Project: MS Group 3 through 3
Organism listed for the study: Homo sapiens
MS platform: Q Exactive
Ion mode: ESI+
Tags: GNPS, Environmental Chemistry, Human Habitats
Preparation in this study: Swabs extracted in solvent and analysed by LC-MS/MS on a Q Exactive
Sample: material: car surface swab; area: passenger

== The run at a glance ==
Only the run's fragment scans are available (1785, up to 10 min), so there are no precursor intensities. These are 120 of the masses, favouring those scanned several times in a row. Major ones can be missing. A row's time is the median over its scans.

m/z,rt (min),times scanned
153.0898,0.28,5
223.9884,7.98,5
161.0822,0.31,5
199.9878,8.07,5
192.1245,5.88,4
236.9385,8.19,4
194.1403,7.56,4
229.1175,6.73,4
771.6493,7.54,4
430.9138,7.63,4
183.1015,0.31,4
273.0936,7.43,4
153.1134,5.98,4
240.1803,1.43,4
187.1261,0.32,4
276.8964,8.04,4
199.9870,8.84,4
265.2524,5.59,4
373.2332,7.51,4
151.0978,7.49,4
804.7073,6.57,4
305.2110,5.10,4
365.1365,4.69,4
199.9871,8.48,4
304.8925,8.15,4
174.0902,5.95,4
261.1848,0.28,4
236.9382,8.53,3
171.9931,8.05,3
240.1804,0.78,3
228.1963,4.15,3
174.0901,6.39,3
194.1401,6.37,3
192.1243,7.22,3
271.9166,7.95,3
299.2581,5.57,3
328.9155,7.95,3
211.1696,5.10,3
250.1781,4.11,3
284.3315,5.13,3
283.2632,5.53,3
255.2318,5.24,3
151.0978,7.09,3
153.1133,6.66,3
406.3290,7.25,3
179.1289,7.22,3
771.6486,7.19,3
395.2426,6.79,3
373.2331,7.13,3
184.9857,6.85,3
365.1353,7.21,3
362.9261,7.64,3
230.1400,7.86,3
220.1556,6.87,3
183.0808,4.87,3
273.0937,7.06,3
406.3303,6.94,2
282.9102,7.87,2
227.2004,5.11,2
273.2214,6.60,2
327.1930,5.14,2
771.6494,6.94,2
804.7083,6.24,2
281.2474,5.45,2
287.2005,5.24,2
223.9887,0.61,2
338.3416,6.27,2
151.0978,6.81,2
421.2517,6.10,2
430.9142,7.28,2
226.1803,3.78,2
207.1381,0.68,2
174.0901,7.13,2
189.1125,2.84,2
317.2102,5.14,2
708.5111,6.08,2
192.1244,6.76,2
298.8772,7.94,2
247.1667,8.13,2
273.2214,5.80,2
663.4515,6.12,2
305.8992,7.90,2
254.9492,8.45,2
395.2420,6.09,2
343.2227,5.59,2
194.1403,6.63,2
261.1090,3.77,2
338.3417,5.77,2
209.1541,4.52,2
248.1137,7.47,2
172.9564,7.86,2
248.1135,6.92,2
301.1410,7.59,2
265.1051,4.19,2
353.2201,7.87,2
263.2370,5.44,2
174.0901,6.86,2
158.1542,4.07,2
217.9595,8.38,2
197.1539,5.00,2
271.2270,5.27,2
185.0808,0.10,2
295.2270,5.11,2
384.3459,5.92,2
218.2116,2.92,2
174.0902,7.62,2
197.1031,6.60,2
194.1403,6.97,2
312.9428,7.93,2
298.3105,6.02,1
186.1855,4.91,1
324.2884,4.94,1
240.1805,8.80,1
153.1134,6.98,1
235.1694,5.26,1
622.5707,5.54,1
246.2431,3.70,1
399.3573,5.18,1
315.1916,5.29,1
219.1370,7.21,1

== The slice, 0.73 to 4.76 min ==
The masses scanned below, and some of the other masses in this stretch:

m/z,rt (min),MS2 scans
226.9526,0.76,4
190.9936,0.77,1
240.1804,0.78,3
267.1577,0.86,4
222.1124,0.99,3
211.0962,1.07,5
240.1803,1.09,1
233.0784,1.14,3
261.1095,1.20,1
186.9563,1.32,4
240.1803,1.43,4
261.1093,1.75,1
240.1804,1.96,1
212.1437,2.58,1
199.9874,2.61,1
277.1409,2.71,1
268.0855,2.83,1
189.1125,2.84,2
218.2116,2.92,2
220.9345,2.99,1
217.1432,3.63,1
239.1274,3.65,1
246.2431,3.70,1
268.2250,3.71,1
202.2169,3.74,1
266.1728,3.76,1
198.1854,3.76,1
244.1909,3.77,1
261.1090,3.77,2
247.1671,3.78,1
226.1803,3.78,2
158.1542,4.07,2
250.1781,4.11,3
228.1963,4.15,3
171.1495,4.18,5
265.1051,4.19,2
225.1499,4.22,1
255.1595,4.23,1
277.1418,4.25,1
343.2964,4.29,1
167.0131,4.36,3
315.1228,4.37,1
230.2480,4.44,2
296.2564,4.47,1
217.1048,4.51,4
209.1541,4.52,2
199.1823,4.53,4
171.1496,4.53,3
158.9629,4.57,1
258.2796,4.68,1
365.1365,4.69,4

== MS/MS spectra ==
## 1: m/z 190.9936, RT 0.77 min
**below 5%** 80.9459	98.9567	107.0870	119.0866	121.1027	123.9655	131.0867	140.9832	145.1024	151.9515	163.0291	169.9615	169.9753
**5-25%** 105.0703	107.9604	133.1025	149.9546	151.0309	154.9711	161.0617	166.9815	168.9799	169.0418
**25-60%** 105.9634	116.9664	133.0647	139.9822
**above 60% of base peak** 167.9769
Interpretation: Reads as inorganic or metal-containing ion. Confidence 0.80.

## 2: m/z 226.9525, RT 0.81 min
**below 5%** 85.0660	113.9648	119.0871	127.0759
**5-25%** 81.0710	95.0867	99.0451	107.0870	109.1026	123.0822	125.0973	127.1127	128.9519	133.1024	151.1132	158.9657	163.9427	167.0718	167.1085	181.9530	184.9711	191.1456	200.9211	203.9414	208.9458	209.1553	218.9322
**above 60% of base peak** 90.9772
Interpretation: Reads as salt cluster ion. A better scan would help confirm this. Confidence 0.73.

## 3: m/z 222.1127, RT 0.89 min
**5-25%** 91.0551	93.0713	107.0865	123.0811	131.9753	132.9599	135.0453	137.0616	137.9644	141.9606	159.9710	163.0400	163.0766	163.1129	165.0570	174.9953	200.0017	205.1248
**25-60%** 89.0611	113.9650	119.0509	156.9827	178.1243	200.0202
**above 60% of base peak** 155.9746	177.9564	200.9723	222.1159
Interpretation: Neutral losses: CO2 to 178.1243, C3H9N to 163.0400, C5H7NO3 to 93.0713. By mass alone: 163.1129 C11H15O+, 123.0811 C8H11O+, 107.0865 C8H11+, 91.0551 C7H7+.

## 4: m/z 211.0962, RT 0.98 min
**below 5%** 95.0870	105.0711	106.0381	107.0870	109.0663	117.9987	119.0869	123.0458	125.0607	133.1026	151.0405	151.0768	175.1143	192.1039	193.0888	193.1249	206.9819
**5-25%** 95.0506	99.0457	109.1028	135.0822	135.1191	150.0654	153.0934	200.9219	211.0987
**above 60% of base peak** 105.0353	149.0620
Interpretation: The ion is C11H15O4+. A better scan would help confirm this. Much of the strong signal is not assigned to this ion.

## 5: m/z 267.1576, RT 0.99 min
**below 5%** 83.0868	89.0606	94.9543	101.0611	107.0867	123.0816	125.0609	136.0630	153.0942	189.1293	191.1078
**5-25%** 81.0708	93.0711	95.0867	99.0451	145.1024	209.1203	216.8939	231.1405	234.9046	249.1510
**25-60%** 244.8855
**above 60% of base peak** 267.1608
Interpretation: Ion formula probably C15H23O4+. This spectrum alone may not be enough to confirm it.

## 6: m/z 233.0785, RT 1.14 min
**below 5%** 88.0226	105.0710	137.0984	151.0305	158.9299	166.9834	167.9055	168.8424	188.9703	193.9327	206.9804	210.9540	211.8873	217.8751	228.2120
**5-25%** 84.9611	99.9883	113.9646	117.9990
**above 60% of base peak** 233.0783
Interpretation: The ion is C11H14NaO4+. Another ion of the same compound would help confirm this.

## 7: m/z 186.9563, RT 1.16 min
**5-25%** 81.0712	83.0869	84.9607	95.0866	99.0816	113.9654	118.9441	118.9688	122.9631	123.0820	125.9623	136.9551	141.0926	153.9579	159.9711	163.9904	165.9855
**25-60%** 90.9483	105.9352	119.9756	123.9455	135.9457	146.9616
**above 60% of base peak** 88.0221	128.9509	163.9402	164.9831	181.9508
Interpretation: Reads as inorganic or metal-containing ion. Confidence 0.80.

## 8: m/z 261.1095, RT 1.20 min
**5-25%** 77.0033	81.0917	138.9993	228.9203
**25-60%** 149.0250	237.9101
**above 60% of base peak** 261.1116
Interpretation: Ion formula probably C10H22KO5+. Another ion of the same compound would help confirm this.

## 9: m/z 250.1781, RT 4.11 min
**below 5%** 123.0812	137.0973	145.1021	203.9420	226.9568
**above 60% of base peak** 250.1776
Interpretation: The ion is C13H25NNaO2+. Confidence 0.97. Class: Fatty Acyls. Another ion of the same compound would help confirm this.
Peak assignments:
  123.0812: C8H11O+
  137.0973: C9H13O+
  145.1021: C11H13+
  250.1776: C13H25NNaO2+ precursor

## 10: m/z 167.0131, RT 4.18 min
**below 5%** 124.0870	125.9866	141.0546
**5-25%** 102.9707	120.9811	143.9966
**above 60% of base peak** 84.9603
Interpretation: Reads as inorganic or metal-containing ion. Confidence 0.80.

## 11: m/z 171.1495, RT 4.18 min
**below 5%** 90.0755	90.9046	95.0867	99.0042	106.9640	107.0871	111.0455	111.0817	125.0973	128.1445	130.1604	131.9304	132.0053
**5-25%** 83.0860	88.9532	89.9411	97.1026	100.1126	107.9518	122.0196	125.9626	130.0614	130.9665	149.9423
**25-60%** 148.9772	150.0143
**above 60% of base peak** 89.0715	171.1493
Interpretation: The ion is C9H19N2O+. A better scan would help confirm this.

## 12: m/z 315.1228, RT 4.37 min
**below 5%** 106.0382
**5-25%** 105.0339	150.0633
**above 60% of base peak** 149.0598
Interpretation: [M+H]+ of C18H18O5; probably Diethylene glycol dibenzoate, O=C(OCCOCCOC(=O)c1ccccc1)c1ccccc1 or a near isomer. Confidence 0.89.
Peak assignments:
  105.0339: C7H5O+
  149.0598: C9H9O2+
Structure candidates for C18H18O5 [M+H]+, most likely first:
  Diethylene glycol dibenzoate, O=C(OCCOCCOC(=O)c1ccccc1)c1ccccc1 0.42
  other 0.58

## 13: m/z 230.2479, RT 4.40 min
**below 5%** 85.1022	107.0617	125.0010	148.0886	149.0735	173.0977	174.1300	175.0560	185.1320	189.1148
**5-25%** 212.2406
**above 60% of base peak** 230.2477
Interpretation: Ion formula probably C14H32NO+.

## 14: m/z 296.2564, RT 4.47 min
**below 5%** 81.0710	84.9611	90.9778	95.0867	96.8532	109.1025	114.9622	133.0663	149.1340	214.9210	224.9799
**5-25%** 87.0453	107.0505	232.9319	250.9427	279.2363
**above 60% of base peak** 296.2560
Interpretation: By mass alone: 95.0867 C7H11+, 87.0453 C4H7O2+, 81.0710 C6H9+.

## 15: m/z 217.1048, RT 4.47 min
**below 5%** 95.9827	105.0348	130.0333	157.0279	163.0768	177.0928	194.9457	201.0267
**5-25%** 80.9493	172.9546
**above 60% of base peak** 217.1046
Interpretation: Reads as inorganic or metal-containing ion. Confidence 0.80.

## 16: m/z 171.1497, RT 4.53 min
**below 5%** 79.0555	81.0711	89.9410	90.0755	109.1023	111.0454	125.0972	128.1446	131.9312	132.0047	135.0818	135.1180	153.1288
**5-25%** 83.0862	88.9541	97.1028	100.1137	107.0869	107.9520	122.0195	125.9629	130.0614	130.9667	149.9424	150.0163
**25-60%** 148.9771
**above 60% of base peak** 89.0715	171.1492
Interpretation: C9H19N2O+; most likely C9H18N2O as [M+H]+. No structure assigned.

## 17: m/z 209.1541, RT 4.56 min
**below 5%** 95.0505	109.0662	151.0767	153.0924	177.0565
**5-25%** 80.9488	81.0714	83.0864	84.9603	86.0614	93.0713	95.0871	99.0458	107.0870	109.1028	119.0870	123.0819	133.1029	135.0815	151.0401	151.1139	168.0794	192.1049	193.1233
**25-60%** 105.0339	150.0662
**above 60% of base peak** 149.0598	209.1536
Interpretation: Ion formula probably C13H21O2+. This spectrum alone may not be enough to confirm it. Much of the strong signal is not assigned to this ion.

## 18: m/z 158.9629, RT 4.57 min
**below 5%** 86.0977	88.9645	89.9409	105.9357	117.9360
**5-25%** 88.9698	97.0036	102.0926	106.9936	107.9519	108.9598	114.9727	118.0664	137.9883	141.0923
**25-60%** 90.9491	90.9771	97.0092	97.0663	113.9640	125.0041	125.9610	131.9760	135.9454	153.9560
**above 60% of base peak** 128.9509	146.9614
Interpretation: Reads as salt cluster ion. Confidence 0.80.

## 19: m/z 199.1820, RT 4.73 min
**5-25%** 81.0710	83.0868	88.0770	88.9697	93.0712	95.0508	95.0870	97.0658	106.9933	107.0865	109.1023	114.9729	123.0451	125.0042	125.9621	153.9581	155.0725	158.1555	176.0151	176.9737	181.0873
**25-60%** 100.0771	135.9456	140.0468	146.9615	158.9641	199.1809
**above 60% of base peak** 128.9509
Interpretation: By mass alone: 158.1555 C9H20NO+, 109.1023 C8H13+, 97.0658 C6H9O+, 88.0770 C4H10NO+, 83.0868 C6H11+, 81.0710 C6H9+.

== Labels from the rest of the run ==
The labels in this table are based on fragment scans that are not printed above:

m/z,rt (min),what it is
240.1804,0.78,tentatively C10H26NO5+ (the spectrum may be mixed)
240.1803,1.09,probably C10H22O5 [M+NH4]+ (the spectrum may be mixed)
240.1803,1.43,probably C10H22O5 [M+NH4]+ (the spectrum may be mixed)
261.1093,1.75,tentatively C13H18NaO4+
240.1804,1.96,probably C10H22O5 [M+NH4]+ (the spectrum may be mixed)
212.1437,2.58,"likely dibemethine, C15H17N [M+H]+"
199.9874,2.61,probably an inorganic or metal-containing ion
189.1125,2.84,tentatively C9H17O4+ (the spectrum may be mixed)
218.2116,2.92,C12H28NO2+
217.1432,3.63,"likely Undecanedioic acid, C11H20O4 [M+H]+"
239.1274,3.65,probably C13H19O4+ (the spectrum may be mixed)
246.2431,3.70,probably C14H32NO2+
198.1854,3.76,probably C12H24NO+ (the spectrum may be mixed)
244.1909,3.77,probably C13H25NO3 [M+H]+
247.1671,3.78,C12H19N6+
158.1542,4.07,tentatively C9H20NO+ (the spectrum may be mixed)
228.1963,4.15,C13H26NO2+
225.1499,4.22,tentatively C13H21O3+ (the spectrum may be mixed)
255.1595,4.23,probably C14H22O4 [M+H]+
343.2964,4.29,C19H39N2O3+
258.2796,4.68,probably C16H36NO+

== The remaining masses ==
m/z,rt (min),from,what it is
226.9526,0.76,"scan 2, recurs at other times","probably a salt cluster ion (perhaps background, or a peak's tail)"
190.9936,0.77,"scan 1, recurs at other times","probably an inorganic or metal-containing ion (perhaps background, or a peak's tail)"
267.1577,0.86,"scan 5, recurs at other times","tentatively C15H23O4+ (perhaps background, or a peak's tail)"
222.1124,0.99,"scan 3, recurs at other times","unlabelled (perhaps background, or a peak's tail)"
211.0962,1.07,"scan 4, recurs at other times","probably C11H15O4+ (the spectrum may be mixed) (perhaps background, or a peak's tail)"
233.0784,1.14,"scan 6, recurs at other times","probably C11H14NaO4+ (perhaps background, or a peak's tail)"
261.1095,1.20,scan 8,tentatively C10H22KO5+
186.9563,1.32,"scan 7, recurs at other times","probably an inorganic or metal-containing ion (perhaps background, or a peak's tail)"
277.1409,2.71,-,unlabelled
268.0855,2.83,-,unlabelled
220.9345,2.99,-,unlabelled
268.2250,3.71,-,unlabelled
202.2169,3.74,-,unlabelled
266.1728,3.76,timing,probably [M+Na]+ of the molecule that gives 244.1909 (C13H25NO3)
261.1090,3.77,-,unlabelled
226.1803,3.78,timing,probably [M+H-H2O]+ of the molecule that gives 244.1909 (C13H25NO3)
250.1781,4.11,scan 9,probably C13H25NNaO2+
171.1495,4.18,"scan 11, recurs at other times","probably C9H19N2O+ (perhaps background, or a peak's tail)"
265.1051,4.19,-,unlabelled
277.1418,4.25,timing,probably [M+Na]+ of the molecule that gives 255.1595 (C14H22O4)
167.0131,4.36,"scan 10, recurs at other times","probably an inorganic or metal-containing ion (perhaps background, or a peak's tail)"
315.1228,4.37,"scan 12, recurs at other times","likely Diethylene glycol dibenzoate or an isomer, C18H18O5 [M+H]+, usually a lab contaminant (perhaps background, or a peak's tail)"
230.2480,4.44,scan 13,tentatively C14H32NO+
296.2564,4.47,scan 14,unlabelled
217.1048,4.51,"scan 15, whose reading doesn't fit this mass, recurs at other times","unlabelled (perhaps background, or a peak's tail)"
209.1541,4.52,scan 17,tentatively C13H21O2+ (the spectrum may be mixed)
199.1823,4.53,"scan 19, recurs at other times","unlabelled (perhaps background, or a peak's tail)"
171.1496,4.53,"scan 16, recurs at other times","probably C9H18N2O [M+H]+ (perhaps background, or a peak's tail)"
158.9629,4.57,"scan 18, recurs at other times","probably a salt cluster ion (perhaps background, or a peak's tail)"
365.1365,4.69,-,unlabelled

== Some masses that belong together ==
- At 3.77 min, 3 masses probably come from one molecule, C13H25NO3: 244.1909 [M+H]+, 266.1728 [M+Na]+ and 226.1803 [M+H-H2O]+.
- At 4.23 min, 2 masses probably come from one molecule, C14H22O4: 255.1595 [M+H]+ and 277.1418 [M+Na]+.